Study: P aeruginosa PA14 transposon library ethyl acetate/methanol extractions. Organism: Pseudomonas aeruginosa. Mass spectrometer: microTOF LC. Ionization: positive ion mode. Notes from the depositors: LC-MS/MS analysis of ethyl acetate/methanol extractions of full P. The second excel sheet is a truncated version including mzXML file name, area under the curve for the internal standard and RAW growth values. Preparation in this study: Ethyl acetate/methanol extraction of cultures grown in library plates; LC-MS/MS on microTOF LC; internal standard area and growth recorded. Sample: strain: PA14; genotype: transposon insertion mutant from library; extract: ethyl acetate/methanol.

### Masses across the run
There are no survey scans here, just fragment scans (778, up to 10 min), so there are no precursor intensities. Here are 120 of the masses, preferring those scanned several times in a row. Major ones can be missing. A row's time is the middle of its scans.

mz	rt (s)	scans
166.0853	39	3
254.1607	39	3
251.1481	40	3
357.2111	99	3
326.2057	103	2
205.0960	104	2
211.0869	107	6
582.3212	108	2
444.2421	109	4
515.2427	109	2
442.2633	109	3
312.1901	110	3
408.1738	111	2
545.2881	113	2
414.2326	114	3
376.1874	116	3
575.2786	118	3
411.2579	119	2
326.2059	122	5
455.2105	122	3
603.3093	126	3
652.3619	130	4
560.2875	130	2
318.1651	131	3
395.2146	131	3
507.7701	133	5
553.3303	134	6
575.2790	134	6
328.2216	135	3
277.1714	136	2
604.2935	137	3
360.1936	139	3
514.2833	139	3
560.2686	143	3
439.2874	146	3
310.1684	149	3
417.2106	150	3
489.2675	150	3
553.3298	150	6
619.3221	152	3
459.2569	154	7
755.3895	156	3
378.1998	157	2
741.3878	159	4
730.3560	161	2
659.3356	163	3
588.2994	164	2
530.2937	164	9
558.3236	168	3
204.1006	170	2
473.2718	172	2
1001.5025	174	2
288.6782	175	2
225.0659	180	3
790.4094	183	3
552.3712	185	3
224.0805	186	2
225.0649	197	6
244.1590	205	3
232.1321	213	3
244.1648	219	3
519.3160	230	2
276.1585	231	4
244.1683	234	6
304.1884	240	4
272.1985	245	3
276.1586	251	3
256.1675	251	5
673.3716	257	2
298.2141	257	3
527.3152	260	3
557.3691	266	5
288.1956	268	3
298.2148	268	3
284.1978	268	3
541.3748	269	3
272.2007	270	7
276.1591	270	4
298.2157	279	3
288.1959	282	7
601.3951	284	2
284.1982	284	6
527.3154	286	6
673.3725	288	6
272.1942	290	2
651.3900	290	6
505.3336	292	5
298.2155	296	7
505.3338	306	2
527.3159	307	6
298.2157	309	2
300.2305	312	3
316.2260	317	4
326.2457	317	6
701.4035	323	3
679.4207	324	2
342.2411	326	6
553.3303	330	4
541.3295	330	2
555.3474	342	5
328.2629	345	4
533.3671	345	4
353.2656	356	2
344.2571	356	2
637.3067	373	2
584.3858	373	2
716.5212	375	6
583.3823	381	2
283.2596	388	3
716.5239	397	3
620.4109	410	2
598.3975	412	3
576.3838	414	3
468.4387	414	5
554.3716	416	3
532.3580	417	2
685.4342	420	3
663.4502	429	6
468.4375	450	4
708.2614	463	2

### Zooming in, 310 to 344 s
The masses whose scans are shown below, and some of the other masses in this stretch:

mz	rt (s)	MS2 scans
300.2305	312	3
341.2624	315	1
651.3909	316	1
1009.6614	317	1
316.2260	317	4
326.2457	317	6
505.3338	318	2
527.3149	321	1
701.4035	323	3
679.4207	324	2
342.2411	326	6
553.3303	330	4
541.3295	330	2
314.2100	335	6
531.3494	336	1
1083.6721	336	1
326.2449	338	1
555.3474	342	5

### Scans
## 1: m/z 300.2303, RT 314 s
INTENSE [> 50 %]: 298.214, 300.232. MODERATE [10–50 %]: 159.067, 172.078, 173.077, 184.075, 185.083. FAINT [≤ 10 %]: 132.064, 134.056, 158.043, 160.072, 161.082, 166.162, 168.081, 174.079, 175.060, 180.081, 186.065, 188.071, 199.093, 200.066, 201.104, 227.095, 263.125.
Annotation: Composition C20H30NO+; not identified further.

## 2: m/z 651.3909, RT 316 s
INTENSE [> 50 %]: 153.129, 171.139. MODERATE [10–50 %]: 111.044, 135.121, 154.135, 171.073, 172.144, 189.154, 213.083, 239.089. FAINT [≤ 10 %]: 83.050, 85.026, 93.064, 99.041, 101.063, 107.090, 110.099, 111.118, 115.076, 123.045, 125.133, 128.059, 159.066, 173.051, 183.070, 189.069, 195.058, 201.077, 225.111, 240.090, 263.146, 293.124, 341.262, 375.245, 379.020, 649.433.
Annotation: [M+H]+ of C32H58O13; a weak lead is Rha-Rha-C10-C10, CCCCCCCC(CC(=O)O)OC(=O)CC(CCCCCCC)OC1OC(C)C(O)C(O)C1OC1OC(C)C(O)C(O)C1O or something close to it. Likely class: Fatty Acyls.
Annotated peaks: 83.050: C5H7O+; 111.044: C6H7O2+; 111.118: C8H15+; 115.076: C6H11O2+; 123.045: C7H7O2+; 125.133: C9H17+; 153.129: C10H17O+; 159.066: C7H11O4+; 171.139: C10H19O2+; 189.069: C15H9+; 201.077: C9H13O5+; 225.111: C12H17O4+; 239.089: C12H15O5+; 263.146: C12H23O6+; 293.124: C12H21O8+

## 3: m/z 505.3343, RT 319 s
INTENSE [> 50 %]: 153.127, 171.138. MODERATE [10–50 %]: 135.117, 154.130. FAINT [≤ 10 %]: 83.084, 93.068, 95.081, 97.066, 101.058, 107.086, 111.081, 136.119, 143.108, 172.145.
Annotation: Likely Rha-C10-C10, CCCCCCCC(CC(=O)O)OC(=O)CC(CCCCCCC)OC1OC(C)C(O)C(O)C1O or a close isomer (C26H48O9, [M+H]+). Likely class: Fatty Acyls.
Annotated peaks: 83.084: C6H11+; 97.066: C6H9O+; 107.086: C8H11+; 135.117: C10H15+; 153.127: C10H17O+; 171.138: C10H19O2+

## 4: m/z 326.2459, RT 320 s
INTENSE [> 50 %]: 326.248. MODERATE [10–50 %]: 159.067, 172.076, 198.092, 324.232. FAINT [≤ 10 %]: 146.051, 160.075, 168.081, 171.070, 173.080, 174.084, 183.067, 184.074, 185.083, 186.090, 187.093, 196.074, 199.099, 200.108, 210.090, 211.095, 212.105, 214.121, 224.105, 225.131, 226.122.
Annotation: C22H32NO+; most likely C22H31NO as [M+H]+. No structure assigned. Likely class: Quinolines and derivatives.
Annotated peaks: 160.075: C10H10NO+ (C12H22 lost); 168.081: C12H10N+ (C10H22O lost); 172.076: C11H10NO+ (C11H22 lost); 186.090: C12H12NO+ (C10H20 lost); 198.092: C13H12NO+ (C9H20 lost); 200.108: C13H14NO+ (C9H18 lost); 326.248: C22H32NO+ precursor

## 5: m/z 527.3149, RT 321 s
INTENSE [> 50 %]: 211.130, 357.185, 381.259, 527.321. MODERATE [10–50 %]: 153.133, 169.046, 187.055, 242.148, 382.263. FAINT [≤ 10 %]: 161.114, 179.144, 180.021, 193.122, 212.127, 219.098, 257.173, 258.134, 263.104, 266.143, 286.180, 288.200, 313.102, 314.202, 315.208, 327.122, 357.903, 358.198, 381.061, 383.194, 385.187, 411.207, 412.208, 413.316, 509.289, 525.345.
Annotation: Elutes with scan 3, and together they fit one molecule, C26H48O9, as [M+H]+ there and [M+Na]+ here. [M+Na]+ of C26H48O9; a weak lead is Rha-C10-C10, CCCCCCCC(CC(=O)O)OC(=O)CC(CCCCCCC)OC1OC(C)C(O)C(O)C1O or something close to it.
Annotated peaks: 169.046: C6H10NaO4+; 179.144: C12H19O+; 219.098: C11H16NaO3+; 357.185: C16H30NaO7+ (C10H18O2 lost); 381.259: C20H38NaO5+ (C6H10O4 lost); 385.187: C17H30NaO8+ (C9H18O lost); 527.321: C26H48NaO9+ precursor

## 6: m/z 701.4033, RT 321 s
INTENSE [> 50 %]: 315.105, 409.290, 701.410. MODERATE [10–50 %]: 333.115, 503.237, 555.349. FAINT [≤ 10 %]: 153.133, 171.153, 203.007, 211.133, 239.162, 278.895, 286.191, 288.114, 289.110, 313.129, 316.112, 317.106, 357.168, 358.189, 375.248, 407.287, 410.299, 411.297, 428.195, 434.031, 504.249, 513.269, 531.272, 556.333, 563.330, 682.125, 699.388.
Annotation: [M+Na]+ of C34H62O13; a weak lead is CCCCCCCCCC(CC(=O)O)OC(=O)CC(CCCCCCC)OC1OC(C)C(O)C(O)C1OC1OC(C)C(O)C(O)C1O or something close to it. Likely class: Fatty Acyls. A better scan would help confirm this.
Annotated peaks: 317.106: C10H21O11+; 375.248: C21H36NaO4+; 513.269: C24H42NaO10+ (C10H20O3 lost); 531.272: C24H44NaO11+ (C10H18O2 lost); 555.349: C28H52NaO9+ (C6H10O4 lost); 701.410: C34H62NaO13+ precursor
Chance of each structure for C34H62O13 [M+Na]+: CCCCCCCCCC(CC(=O)O)OC(=O)CC(CCCCCCC)OC1OC(C)C(O)C(O)C1OC1OC(C)C(O)C(O)C1O 0.34; other 0.66

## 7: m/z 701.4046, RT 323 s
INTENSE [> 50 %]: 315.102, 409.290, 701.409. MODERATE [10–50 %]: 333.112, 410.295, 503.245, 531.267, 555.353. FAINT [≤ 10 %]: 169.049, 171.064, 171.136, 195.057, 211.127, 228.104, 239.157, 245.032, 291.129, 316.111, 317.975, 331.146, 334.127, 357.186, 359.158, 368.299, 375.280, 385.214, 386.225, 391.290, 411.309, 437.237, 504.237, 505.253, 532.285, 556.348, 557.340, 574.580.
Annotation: [M+Na]+ of C34H62O13; a weak lead is CCCCCCCCCC(CC(=O)O)OC(=O)CC(CCCCCCC)OC1OC(C)C(O)C(O)C1OC1OC(C)C(O)C(O)C1O or something close to it. Likely class: Fatty Acyls.
Annotated peaks: 171.136: C10H19O2+; 701.409: C34H62NaO13+ precursor
Chance of each structure for C34H62O13 [M+Na]+: CCCCCCCCCC(CC(=O)O)OC(=O)CC(CCCCCCC)OC1OC(C)C(O)C(O)C1OC1OC(C)C(O)C(O)C1O 0.38; other 0.62

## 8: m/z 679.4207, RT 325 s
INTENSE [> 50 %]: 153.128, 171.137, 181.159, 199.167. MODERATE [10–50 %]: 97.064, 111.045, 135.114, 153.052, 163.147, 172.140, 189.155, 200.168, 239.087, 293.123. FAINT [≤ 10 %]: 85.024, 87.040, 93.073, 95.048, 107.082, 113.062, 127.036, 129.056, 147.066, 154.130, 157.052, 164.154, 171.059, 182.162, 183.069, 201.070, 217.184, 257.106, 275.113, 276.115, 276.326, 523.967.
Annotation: Elutes with scan 6, and the two masses fit one molecule, C34H62O13, as [M+Na]+ there and [M+H]+ here. Without that clue: [M+H]+ of C34H62O13; a weak lead is CCCCCCCCCC(CC(=O)OC(CCCCCCC)CC(=O)O)OC1OC(C)C(O)C(O)C1OC1OC(C)C(O)C(O)C1O or something close to it. Likely class: Fatty Acyls.
Annotated peaks: 95.048: C6H7O+; 97.064: C6H9O+; 111.045: C6H7O2+; 129.056: C6H9O3+; 147.066: C6H11O4+; 153.128: C10H17O+; 163.147: C12H19+; 171.137: C10H19O2+; 181.159: C12H21O+; 199.167: C12H23O2+; 201.070: C16H9+; 239.087: C19H11+; 275.113: C12H19O7+; 293.123: C12H21O8+
Chance of each structure for C34H62O13 [M+H]+: CCCCCCCCCC(CC(=O)OC(CCCCCCC)CC(=O)O)OC1OC(C)C(O)C(O)C1OC1OC(C)C(O)C(O)C1O 0.18; CCCCCCCCCC(CC(=O)O)OC(=O)CC(CCCCCCC)OC1OC(C)C(O)C(O)C1OC1OC(C)C(O)C(O)C1O 0.14; other 0.68

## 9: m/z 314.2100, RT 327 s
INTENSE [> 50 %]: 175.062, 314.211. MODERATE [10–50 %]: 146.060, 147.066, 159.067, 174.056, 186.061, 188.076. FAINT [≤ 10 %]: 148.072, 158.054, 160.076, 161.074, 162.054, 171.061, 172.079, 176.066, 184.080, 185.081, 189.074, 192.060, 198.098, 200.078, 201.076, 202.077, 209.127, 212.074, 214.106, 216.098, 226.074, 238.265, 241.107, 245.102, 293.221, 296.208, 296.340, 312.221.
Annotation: C20H28NO2+; most likely C20H27NO2 as [M+H]+. No structure assigned.

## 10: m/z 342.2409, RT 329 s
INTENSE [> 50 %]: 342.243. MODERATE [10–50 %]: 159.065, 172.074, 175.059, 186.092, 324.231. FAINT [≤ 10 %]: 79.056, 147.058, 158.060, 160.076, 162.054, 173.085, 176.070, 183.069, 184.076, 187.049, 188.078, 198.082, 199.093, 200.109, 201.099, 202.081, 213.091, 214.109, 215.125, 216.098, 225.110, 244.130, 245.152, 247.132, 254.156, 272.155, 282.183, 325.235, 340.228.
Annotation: C22H32NO2+; most likely C22H31NO2 as [M+H]+. No structure assigned.

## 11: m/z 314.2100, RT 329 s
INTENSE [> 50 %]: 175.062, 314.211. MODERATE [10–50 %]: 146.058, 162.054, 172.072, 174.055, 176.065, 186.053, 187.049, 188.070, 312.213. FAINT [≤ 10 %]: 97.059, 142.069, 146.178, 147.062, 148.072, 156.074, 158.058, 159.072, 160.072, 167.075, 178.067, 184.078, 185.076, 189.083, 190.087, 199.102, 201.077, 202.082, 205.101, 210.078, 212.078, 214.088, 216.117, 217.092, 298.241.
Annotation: C20H28NO2+; most likely C20H27NO2 as [M+H]+. No structure assigned. Likely class: Quinolines and derivatives.
Annotated peaks: 162.054: C9H8NO2+ (C11H20 lost); 174.055: C10H8NO2+ (C10H20 lost); 186.053: C11H8NO2+ (C9H20 lost); 188.070: C11H10NO2+ (C9H18 lost); 190.087: C11H12NO2+ (C9H16 lost); 214.088: C13H12NO2+ (C7H16 lost); 314.211: C20H28NO2+ precursor
Chance of each structure for C20H27NO2 [M+H]+: 1-methoxy-3-methyl-2-[(E)-non-2-enyl]quinolin-4-one, CCCCCCC=CCc1c(C)c(=O)c2ccccc2n1OC 0.20; 1-hydroxy-2-[(Z)-undec-4-enyl]quinolin-4-one, CCCCCCC=CCCCc1cc(=O)c2ccccc2n1O 0.16; other 0.64

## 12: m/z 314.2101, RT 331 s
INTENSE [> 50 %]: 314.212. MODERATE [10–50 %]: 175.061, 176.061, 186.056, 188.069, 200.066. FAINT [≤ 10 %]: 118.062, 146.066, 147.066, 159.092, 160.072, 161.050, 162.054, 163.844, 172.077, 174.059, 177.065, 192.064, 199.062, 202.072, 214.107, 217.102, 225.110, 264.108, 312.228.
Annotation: C20H28NO2+; most likely C20H27NO2 as [M+H]+. No structure assigned. Likely class: Quinolines and derivatives.
Annotated peaks: 162.054: C9H8NO2+ (C11H20 lost); 172.077: C11H10NO+ (C9H18O lost); 186.056: C11H8NO2+ (C9H20 lost); 188.069: C11H10NO2+ (C9H18 lost); 314.212: C20H28NO2+ precursor
Chance of each structure for C20H27NO2 [M+H]+: 1-hydroxy-2-[(Z)-undec-4-enyl]quinolin-4-one, CCCCCCC=CCCCc1cc(=O)c2ccccc2n1O 0.13; 1-methoxy-3-methyl-2-[(E)-non-2-enyl]quinolin-4-one, CCCCCCC=CCc1c(C)c(=O)c2ccccc2n1OC 0.08; other 0.79

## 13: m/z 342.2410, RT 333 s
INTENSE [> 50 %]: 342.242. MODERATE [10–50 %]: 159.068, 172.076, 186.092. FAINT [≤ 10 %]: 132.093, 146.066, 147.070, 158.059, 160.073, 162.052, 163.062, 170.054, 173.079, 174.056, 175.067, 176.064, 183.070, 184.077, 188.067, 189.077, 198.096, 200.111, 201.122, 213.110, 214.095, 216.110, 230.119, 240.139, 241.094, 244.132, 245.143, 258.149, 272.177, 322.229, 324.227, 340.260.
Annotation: Best ion formula, uncertain: C22H32NO2+.
Annotated peaks: 158.059: C10H8NO+ (C12H24O lost); 172.076: C11H10NO+ (C11H22O lost); 174.056: C10H8NO2+ (C12H24 lost); 184.077: C12H10NO+ (C10H22O lost); 186.092: C12H12NO+ (C10H20O lost); 230.119: C14H16NO2+ (C8H16 lost); 240.139: C16H18NO+ (C6H14O lost); 244.132: C15H18NO2+ (C7H14 lost); 258.149: C16H20NO2+ (C6H12 lost); 342.242: C22H32NO2+ precursor

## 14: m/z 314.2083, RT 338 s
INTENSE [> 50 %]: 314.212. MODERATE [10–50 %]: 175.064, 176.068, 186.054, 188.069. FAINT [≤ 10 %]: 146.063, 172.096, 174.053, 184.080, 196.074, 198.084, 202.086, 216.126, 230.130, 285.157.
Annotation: Best ion formula, uncertain: C20H28NO2+.
Annotated peaks: 174.053: C10H8NO2+ (C10H20 lost); 186.054: C11H8NO2+ (C9H20 lost); 188.069: C11H10NO2+ (C9H18 lost); 202.086: C12H12NO2+ (C8H16 lost); 314.212: C20H28NO2+ precursor
Chance of each structure for C20H27NO2 [M+H]+: 1-hydroxy-2-[(Z)-undec-4-enyl]quinolin-4-one, CCCCCCC=CCCCc1cc(=O)c2ccccc2n1O 0.16; other 0.84

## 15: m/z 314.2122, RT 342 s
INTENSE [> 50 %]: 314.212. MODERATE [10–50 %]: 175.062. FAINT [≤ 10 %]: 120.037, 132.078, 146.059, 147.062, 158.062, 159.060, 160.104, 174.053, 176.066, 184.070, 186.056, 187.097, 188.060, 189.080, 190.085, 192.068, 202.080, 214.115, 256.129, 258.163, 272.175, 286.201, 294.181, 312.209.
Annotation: C20H28NO2+; most likely C20H27NO2 as [M+H]+. No structure assigned. Likely class: Quinolines and derivatives.
Annotated peaks: 146.059: C9H8NO+ (C11H20O lost); 158.062: C10H8NO+ (C10H20O lost); 174.053: C10H8NO2+ (C10H20 lost); 186.056: C11H8NO2+ (C9H20 lost); 190.085: C11H12NO2+ (C9H16 lost)
Chance of each structure for C20H27NO2 [M+H]+: 1-hydroxy-2-[(Z)-undec-4-enyl]quinolin-4-one, CCCCCCC=CCCCc1cc(=O)c2ccccc2n1O 0.15; 2-((Z)-undec-4'-enyl)-4-hydroxyquinoline N-oxide, CCCCCCC=CCCCc1cc(O)c2ccccc2[n+]1[O-] 0.07; other 0.78

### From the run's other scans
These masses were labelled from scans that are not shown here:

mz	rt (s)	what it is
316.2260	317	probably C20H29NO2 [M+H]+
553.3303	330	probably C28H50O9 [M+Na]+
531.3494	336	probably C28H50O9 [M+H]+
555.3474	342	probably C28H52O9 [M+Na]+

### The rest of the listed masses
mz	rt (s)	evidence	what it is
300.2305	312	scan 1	probably C20H30NO+
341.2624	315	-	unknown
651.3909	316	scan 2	tentatively Rha-Rha-C10-C10 or an isomer, C32H58O13 [M+H]+
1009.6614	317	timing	probably [2M+H]+ of the molecule that gives 505.3338 (likely Rha-C10-C10 or an isomer)
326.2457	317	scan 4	probably C22H31NO [M+H]+
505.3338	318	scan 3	likely Rha-C10-C10 or an isomer, C26H48O9 [M+H]+
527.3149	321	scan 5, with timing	probably [M+Na]+ of the molecule that gives 505.3338 (likely Rha-C10-C10 or an isomer)
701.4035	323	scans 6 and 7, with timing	tentatively CCCCCCCCCC(CC(=O)O)OC(=O)CC(CCCCCCC)OC1OC(C)C(O)C(O)C1OC1OC(C)C(O)C(O)C1O or an isomer, C34H62O13 [M+Na]+, though it may just be [M+Na]+ of the molecule that gives 679.4207 (C34H62O13)
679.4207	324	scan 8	tentatively CCCCCCCCCC(CC(=O)OC(CCCCCCC)CC(=O)O)OC1OC(C)C(O)C(O)C1OC1OC(C)C(O)C(O)C1O or an isomer, C34H62O13 [M+H]+
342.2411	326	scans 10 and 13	probably C22H31NO2 [M+H]+
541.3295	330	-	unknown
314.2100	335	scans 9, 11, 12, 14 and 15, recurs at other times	probably C20H27NO2 [M+H]+ (perhaps background, or a peak's tail)
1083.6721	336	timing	probably [2M+Na]+ of the molecule that gives 531.3494 (C28H50O9)
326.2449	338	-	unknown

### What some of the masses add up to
- At 318 s, 3 masses probably come from one molecule, likely Rha-C10-C10 or an isomer (C26H48O9): 505.3338 [M+H]+, 527.3149 [M+Na]+ and 1009.6614 [2M+H]+.
- At 336 s, 2 masses probably come from one molecule, C28H50O9: 531.3494 [M+H]+ and 1083.6721 [2M+Na]+.